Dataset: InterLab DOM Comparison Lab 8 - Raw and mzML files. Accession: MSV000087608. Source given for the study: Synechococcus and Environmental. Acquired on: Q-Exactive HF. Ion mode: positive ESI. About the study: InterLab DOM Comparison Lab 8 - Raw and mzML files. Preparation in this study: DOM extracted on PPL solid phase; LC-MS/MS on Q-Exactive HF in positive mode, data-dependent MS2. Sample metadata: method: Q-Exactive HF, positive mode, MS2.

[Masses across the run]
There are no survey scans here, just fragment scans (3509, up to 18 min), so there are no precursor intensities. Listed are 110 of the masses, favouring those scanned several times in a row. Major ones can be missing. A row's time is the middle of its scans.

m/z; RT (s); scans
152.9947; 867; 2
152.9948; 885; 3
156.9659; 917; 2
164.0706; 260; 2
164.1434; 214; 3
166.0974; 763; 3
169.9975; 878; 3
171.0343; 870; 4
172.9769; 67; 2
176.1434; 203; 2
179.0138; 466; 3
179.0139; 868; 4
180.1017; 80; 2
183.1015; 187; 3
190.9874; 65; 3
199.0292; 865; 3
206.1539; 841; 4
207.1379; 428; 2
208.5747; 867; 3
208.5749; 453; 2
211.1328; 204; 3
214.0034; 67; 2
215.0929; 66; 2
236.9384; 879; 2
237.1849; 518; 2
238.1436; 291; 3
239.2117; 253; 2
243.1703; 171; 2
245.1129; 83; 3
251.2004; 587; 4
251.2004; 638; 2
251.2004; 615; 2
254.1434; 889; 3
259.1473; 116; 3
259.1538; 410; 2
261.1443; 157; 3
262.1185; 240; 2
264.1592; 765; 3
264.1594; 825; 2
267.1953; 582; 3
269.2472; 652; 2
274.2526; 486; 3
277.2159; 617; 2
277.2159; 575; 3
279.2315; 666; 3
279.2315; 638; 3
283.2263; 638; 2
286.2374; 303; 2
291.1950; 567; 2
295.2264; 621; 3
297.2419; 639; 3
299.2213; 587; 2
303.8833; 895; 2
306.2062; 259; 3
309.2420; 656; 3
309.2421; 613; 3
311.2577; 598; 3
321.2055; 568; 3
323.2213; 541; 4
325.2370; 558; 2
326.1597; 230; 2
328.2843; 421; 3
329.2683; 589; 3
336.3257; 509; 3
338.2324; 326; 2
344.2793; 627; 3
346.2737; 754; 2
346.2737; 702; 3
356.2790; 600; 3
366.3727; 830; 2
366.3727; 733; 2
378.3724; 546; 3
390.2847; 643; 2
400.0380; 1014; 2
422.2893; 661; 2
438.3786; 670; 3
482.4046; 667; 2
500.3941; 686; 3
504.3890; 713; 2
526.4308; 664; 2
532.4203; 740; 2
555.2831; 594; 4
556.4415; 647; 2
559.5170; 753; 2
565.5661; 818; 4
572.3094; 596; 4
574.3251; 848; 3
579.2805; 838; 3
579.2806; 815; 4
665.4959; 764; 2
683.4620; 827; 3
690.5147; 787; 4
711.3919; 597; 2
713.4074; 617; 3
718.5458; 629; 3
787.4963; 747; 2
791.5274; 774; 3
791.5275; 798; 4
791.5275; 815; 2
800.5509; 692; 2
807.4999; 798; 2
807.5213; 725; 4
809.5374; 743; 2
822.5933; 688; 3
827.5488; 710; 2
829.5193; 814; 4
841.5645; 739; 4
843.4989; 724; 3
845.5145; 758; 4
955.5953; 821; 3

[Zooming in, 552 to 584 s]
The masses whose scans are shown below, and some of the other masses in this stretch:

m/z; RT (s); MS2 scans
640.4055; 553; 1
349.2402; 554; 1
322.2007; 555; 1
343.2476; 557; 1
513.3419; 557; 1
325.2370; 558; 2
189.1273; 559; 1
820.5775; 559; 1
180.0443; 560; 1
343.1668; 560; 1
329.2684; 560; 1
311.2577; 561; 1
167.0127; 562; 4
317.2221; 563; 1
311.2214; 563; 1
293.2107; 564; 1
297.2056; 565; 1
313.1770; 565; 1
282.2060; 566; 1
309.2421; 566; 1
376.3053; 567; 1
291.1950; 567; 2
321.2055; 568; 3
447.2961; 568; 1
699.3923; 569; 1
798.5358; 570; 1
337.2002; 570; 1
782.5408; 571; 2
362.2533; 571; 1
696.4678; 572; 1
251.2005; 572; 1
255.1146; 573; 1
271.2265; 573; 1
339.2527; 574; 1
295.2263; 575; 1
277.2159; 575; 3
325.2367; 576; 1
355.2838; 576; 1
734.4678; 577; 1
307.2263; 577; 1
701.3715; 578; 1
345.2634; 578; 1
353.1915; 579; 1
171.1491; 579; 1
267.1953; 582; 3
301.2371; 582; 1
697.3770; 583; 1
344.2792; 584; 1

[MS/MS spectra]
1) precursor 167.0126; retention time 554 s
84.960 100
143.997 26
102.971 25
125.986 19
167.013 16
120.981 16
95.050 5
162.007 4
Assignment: Reads as inorganic or metal-containing ion. Confidence 0.80.

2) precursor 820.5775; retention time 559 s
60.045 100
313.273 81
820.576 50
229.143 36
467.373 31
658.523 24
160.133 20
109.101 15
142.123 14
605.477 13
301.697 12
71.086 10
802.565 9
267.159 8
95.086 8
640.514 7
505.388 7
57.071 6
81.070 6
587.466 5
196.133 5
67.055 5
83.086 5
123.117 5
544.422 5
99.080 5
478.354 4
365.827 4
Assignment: Fragments with one fitting formula: 160.133 C8H18NO2+, 142.123 C8H16NO+, 109.101 C8H13+, 95.086 C7H11+, 81.070 C6H9+, 71.086 C5H11+, 67.055 C5H7+. No confident formula. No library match.

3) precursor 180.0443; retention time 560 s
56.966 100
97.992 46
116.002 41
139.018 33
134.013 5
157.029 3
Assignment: Reads as calcium adduct ion (CaC6H10N3O+). Confidence 0.94.

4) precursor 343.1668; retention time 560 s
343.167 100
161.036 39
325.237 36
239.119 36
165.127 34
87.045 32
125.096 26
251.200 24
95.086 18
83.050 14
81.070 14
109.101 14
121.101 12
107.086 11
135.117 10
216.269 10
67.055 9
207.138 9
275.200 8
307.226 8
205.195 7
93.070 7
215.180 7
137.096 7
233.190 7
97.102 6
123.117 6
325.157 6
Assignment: Precursor loses H2O to 325.157. Fragments with one fitting formula: 165.127 C11H17O+, 137.096 C9H13O+, 135.117 C10H15+, 125.096 C8H13O+, 123.117 C9H15+, 121.101 C9H13+, 109.101 C8H13+, 107.086 C8H11+, 97.102 C7H13+, 95.086 C7H11+, 93.070 C7H9+, 87.045 C4H7O2+, 83.050 C5H7O+, 81.070 C6H9+. No confident formula. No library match.

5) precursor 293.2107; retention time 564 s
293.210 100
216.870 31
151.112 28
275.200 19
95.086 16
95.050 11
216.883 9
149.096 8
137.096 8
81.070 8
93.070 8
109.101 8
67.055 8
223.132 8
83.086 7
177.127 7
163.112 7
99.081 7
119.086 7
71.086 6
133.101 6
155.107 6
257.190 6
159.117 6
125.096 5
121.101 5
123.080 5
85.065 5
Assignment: Composition C18H29O3+; not identified further. Possibly formed in the source. Confidence 1.00.
Annotated peaks: 293.210 precursor; 275.200 C18H27O2+ (H2O lost); 257.190 C18H25O+ (2 H2O lost); 177.127 C12H17O+; 163.112 C11H15O+; 159.117 C12H15+; 155.107 C9H15O2+; 151.112 C10H15O+; 149.096 C10H13O+; 137.096 C9H13O+; 133.101 C10H13+; 125.096 C8H13O+; 123.080 C8H11O+; 121.101 C9H13+; 119.086 C9H11+; 109.101 C8H13+; 99.081 C6H11O+; 95.086 C7H11+; 95.050 C6H7O+; 93.070 C7H9+; 85.065 C5H9O+; 83.086 C6H11+; 81.070 C6H9+; 71.086 C5H11+; 67.055 C5H7+

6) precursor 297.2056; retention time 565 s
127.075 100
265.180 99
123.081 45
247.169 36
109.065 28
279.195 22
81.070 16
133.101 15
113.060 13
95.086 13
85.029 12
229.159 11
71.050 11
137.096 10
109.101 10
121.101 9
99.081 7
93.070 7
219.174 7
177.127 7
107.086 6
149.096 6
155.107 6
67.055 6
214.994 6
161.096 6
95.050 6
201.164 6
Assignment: Best ion formula, uncertain: C17H29O4+. Confidence 0.82.
Annotated peaks: 279.195 C17H27O3+ (H2O lost); 265.180 C16H25O3+ (CH4O lost); 247.169 C16H23O2+; 229.159 C16H21O+; 219.174 C15H23O+ (C2H6O3 lost); 201.164 C15H21+; 177.127 C12H17O+; 161.096 C11H13O+; 155.107 C9H15O2+; 149.096 C10H13O+; 137.096 C9H13O+; 133.101 C10H13+; 127.075 C7H11O2+; 123.081 C8H11O+; 121.101 C9H13+; 113.060 C6H9O2+; 109.101 C8H13+; 109.065 C7H9O+; 107.086 C8H11+; 99.081 C6H11O+; 95.086 C7H11+; 95.050 C6H7O+; 93.070 C7H9+; 85.029 C4H5O2+; 81.070 C6H9+; 71.050 C4H7O+; 67.055 C5H7+

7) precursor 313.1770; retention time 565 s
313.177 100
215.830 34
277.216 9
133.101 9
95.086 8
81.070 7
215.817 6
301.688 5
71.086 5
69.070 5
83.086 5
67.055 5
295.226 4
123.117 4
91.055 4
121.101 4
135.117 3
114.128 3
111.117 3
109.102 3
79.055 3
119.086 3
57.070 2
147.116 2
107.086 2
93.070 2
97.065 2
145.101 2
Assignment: Composition C18H26NaO3+; not identified further. This ion alone may not settle the call.

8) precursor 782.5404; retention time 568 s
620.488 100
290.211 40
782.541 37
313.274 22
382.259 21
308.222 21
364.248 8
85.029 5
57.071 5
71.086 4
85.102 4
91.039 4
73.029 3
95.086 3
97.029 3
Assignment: Precursor loses C6H10O5 to 620.488. Fragments with one fitting formula: 85.029 C4H5O2+. No confident formula. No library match.

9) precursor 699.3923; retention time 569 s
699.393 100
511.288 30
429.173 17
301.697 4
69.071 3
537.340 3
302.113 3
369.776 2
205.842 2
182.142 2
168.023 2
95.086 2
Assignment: Precursor loses C6H10O5 to 537.340. Fragments with one fitting formula: 95.086 C7H11+. No confident formula. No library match.

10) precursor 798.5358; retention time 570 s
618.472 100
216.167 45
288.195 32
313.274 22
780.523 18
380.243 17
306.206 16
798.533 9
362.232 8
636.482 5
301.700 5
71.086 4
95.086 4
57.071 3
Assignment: Best ion formula, uncertain: C43H76NO12+. Confidence 0.68.
Annotated peaks: 798.533 precursor; 313.274 C19H37O3+; 306.206 C18H28NO3+; 288.195 C18H26NO2+

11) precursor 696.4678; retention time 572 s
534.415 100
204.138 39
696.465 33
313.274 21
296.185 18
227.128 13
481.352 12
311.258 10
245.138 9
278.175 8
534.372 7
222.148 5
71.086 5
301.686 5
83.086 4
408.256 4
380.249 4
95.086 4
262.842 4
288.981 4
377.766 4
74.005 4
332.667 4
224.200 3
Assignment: Best ion formula, uncertain: C38H66NO10+. Confidence 0.53.
Annotated peaks: 696.465 precursor; 534.415 C32H56NO5+; 481.352 C28H49O6+; 313.274 C19H37O3+; 311.258 C19H35O3+; 296.185 C16H26NO4+; 278.175 C16H24NO3+; 245.138 C12H21O5+; 227.128 C12H19O4+; 204.138 C13H18NO+; 95.086 C7H11+; 83.086 C6H11+; 71.086 C5H11+

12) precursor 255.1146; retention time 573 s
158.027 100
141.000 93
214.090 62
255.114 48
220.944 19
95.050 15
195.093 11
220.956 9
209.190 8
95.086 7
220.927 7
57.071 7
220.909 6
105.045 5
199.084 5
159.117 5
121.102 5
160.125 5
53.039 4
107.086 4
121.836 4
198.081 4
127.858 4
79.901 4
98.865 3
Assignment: Precursor loses C2H4O2 to 195.093. Fragments with one fitting formula: 105.045 C6H5N2+, 95.086 C7H11+, 95.050 C6H7O+. No confident formula. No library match.

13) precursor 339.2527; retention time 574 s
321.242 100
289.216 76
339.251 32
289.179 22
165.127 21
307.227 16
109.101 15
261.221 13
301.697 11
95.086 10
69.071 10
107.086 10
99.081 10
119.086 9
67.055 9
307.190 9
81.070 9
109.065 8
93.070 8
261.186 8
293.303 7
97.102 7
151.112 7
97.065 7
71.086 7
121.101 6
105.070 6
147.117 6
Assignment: C20H35O4+; most likely C20H34O4 as [M+H]+. No structure assigned. Confidence 0.85.
Annotated peaks: 339.251 precursor; 321.242 C20H33O3+ (H2O lost); 307.227 C19H31O3+ (CH4O lost); 289.216 C19H29O2+; 261.221 C18H29O+ (C2H6O3 lost); 261.186 C17H25O2+; 165.127 C11H17O+; 151.112 C10H15O+; 147.117 C11H15+; 121.101 C9H13+; 119.086 C9H11+; 109.101 C8H13+; 109.065 C7H9O+; 107.086 C8H11+; 105.070 C8H9+; 99.081 C6H11O+; 97.102 C7H13+; 97.065 C6H9O+; 95.086 C7H11+; 93.070 C7H9+; 81.070 C6H9+; 71.086 C5H11+; 69.071 C5H9+; 67.055 C5H7+

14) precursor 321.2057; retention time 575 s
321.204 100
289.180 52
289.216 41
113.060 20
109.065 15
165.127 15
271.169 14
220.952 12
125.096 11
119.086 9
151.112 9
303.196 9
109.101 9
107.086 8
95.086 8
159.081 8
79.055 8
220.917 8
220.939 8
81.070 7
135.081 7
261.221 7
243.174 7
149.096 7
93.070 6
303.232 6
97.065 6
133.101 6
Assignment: Precursor loses H2O to 303.196, CH4O to 289.180. Fragments with one fitting formula: 151.112 C10H15O+, 149.096 C10H13O+, 135.081 C9H11O+, 133.101 C10H13+, 125.096 C8H13O+, 119.086 C9H11+, 113.060 C6H9O2+, 109.101 C8H13+, 109.065 C7H9O+, 107.086 C8H11+, 97.065 C6H9O+, 95.086 C7H11+, 93.070 C7H9+, 81.070 C6H9+, 79.055 C6H7+. No confident formula. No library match.

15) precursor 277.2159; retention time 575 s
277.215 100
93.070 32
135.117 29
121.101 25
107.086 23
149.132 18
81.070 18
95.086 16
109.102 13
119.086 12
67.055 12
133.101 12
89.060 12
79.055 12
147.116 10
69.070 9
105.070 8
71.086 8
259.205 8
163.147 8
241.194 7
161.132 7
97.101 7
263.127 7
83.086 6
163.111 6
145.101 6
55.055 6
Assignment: Candidate ion formulas, none certain: C18H29O2+, score 0.91. If C18H29O2+: peaks explained: 163.111 C11H15O+, 161.132 C12H17+, 149.132 C11H17+, 147.116 C11H15+, 145.101 C11H13+, 135.117 C10H15+, 133.101 C10H13+, 121.101 C9H13+, 119.086 C9H11+, 109.102 C8H13+, 107.086 C8H11+, 105.070 C8H9+, 97.101 C7H13+, 95.086 C7H11+, 93.070 C7H9+, 83.086 C6H11+, 81.070 C6H9+, 79.055 C6H7+, 71.086 C5H11+, 69.070 C5H9+, 67.055 C5H7+, 55.055 C4H7+. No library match.

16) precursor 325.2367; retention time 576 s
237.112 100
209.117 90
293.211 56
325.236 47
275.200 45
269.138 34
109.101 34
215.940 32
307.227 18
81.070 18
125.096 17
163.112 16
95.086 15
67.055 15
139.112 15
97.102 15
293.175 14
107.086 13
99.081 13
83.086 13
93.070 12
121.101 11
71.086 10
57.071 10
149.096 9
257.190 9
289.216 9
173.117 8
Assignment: C19H33O4+; most likely C19H32O4 as [M+H]+. No structure assigned. Confidence 0.76.
Annotated peaks: 325.236 precursor; 307.227 C19H31O3+ (H2O lost); 275.200 C18H27O2+; 257.190 C18H25O+; 209.117 C12H17O3+; 173.117 C9H17O3+; 163.112 C11H15O+; 149.096 C10H13O+; 139.112 C9H15O+; 125.096 C8H13O+; 121.101 C9H13+; 109.101 C8H13+; 107.086 C8H11+; 99.081 C6H11O+; 97.102 C7H13+; 95.086 C7H11+; 93.070 C7H9+; 83.086 C6H11+; 81.070 C6H9+; 71.086 C5H11+; 67.055 C5H7+; 57.071 C4H9+

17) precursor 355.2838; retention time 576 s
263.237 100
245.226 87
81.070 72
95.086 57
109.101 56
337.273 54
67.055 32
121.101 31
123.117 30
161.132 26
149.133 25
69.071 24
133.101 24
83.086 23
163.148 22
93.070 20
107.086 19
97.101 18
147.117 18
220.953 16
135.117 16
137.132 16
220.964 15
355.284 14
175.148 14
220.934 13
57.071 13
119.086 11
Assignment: C21H39O4+; most likely C21H38O4 as [M+H]+. No structure assigned. Confidence 0.96.
Annotated peaks: 355.284 precursor; 337.273 C21H37O3+ (H2O lost); 263.237 C18H31O+ (C3H8O3 lost); 245.226 C18H29+; 175.148 C13H19+; 163.148 C12H19+; 161.132 C12H17+; 149.133 C11H17+; 147.117 C11H15+; 137.132 C10H17+; 135.117 C10H15+; 133.101 C10H13+; 123.117 C9H15+; 121.101 C9H13+; 119.086 C9H11+; 109.101 C8H13+; 107.086 C8H11+; 97.101 C7H13+; 95.086 C7H11+; 93.070 C7H9+; 83.086 C6H11+; 81.070 C6H9+; 69.071 C5H9+; 67.055 C5H7+; 57.071 C4H9+

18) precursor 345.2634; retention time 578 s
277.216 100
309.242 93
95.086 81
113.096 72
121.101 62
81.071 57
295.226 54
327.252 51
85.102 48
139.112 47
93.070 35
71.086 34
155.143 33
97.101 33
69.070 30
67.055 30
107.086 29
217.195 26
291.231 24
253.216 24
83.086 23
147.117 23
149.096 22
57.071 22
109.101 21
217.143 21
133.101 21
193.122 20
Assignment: Tentatively the lipid FA 18:1;O3 methyl ester (C19H36O5, [M+H]+). Confidence 0.52.
Annotated peaks: 309.242 C19H33O3+ (2 H2O lost); 277.216 C18H29O2+; 253.216 C16H29O2+ (C3H8O3 lost); 217.195 C16H25+; 217.143 C11H21O4+; 155.143 C10H19O+; 149.096 C10H13O+; 147.117 C11H15+; 139.112 C9H15O+; 133.101 C10H13+; 121.101 C9H13+; 113.096 C7H13O+; 109.101 C8H13+; 107.086 C8H11+; 97.101 C7H13+; 95.086 C7H11+; 93.070 C7H9+; 85.102 C6H13+; 83.086 C6H11+; 81.071 C6H9+; 71.086 C5H11+; 69.070 C5H9+; 67.055 C5H7+; 57.071 C4H9+

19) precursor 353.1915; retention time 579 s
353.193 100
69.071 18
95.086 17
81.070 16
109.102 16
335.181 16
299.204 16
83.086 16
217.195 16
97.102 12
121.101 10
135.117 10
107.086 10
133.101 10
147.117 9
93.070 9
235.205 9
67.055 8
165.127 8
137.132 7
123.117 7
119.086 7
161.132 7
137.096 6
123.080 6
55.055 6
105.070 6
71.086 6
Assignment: Precursor loses H2O to 335.181. Fragments with one fitting formula: 165.127 C11H17O+, 161.132 C12H17+, 137.132 C10H17+, 137.096 C9H13O+, 135.117 C10H15+, 133.101 C10H13+, 123.117 C9H15+, 123.080 C8H11O+, 121.101 C9H13+, 119.086 C9H11+, 109.102 C8H13+, 107.086 C8H11+, 105.070 C8H9+, 97.102 C7H13+, 95.086 C7H11+, 93.070 C7H9+, 81.070 C6H9+, 71.086 C5H11+, 67.055 C5H7+. No confident formula. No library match.

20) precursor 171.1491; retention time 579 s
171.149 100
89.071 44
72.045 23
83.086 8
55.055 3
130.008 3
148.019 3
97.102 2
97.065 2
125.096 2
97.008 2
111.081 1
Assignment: C9H19N2O+; most likely C9H18N2O as [M+H]+. No structure assigned. Confidence 0.92.
Candidates for C9H18N2O [M+H]+, with the chance of each: 3-Cyclohexyl-1,1-dimethylurea, CN(C)C(=O)NC1CCCCC1: 0.25; none of these: 0.75
Annotated peaks: 171.149 precursor; 97.102 C7H13+ (C2H6N2O lost); 97.065 C6H9O+ (C3H10N2 lost); 89.071 C3H9N2O+ (C6H10 lost); 83.086 C6H11+ (C3H8N2O lost); 72.045 C3H6NO+ (C6H13N lost); 55.055 C4H7+

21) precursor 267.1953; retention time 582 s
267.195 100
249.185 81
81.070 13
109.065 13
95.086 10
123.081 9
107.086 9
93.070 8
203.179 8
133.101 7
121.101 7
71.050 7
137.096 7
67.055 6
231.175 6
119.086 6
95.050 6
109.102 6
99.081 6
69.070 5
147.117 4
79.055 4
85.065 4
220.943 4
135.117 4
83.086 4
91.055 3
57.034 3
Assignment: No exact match. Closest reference: FA 18:2;O3 ([M+H-2H2O]+ 293.2111), shifted by -26.0157 (-C2H2). That gives C16H27O3+. The formula is firmer than the structure.
Annotated peaks: 267.195 precursor; 249.185 C16H25O2+ (H2O lost); 231.175 C16H23O+ (2 H2O lost); 203.179 C15H23+ (CH2O2 + H2O lost); 147.117 C11H15+; 137.096 C9H13O+; 135.117 C10H15+; 133.101 C10H13+; 123.081 C8H11O+; 121.101 C9H13+; 119.086 C9H11+; 109.102 C8H13+; 109.065 C7H9O+; 107.086 C8H11+; 99.081 C6H11O+; 95.086 C7H11+; 95.050 C6H7O+; 93.070 C7H9+; 91.055 C7H7+; 83.086 C6H11+; 81.070 C6H9+; 79.055 C6H7+; 71.050 C4H7O+; 69.070 C5H9+; 67.055 C5H7+

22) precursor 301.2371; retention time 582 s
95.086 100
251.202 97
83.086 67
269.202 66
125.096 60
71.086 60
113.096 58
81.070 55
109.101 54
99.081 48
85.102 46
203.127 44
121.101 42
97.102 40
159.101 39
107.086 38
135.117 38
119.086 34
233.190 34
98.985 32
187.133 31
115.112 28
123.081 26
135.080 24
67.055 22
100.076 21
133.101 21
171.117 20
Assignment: C17H33O4+; most likely C17H32O4 as [M+H]+. No structure assigned. Confidence 0.95.
Annotated peaks: 251.202 C16H27O2+; 233.190 C16H25O+; 203.127 C10H19O4+ (C7H14 lost); 187.133 C10H19O3+; 159.101 C8H15O3+; 135.117 C10H15+; 135.080 C9H11O+; 133.101 C10H13+; 125.096 C8H13O+; 123.081 C8H11O+; 121.101 C9H13+; 119.086 C9H11+; 115.112 C7H15O+; 113.096 C7H13O+; 109.101 C8H13+; 107.086 C8H11+; 99.081 C6H11O+; 97.102 C7H13+; 95.086 C7H11+; 85.102 C6H13+; 83.086 C6H11+; 81.070 C6H9+; 71.086 C5H11+; 67.055 C5H7+

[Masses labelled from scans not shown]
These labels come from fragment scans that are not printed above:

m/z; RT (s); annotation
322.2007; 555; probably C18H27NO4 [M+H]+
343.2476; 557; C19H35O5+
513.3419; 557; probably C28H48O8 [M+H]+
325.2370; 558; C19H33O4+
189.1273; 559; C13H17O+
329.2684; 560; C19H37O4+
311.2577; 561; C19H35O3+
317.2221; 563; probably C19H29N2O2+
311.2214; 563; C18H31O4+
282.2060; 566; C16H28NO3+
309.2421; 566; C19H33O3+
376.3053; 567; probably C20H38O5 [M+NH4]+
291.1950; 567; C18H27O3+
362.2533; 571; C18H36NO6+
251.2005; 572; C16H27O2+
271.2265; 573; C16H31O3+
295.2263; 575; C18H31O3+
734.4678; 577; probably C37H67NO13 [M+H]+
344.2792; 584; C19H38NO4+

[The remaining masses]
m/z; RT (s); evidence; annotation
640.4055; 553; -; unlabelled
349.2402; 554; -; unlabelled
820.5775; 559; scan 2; unlabelled
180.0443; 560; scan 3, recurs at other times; probably a calcium adduct ion (perhaps background, or a peak's tail)
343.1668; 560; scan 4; unlabelled
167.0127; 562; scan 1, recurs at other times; probably an inorganic or metal-containing ion (perhaps background, or a peak's tail)
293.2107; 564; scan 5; C18H29O3+
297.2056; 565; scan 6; tentatively C17H29O4+
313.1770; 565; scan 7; probably C18H26NaO3+
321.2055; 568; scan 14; unlabelled
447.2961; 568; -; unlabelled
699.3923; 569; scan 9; unlabelled
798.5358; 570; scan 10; tentatively C43H76NO12+
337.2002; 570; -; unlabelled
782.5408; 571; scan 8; unlabelled
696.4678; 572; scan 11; tentatively C38H66NO10+
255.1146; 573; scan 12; unlabelled
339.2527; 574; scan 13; probably C20H34O4 [M+H]+
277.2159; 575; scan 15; unlabelled
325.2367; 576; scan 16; probably C19H32O4 [M+H]+
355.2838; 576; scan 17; probably C21H38O4 [M+H]+
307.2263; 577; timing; probably [M+H-H2O]+ of the molecule that gives 325.2367 (C19H32O4)
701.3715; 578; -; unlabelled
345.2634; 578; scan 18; tentatively FA 18:1;O3 methyl ester, C19H36O5 [M+H]+
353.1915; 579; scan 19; unlabelled
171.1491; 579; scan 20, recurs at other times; probably C9H18N2O [M+H]+ (perhaps background, or a peak's tail)
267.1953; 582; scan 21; C16H27O3+
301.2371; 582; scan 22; probably C17H32O4 [M+H]+
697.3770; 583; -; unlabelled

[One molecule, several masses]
- At 576 s, 2 masses probably come from one molecule, C19H32O4: 325.2367 [M+H]+ and 307.2263 [M+H-H2O]+.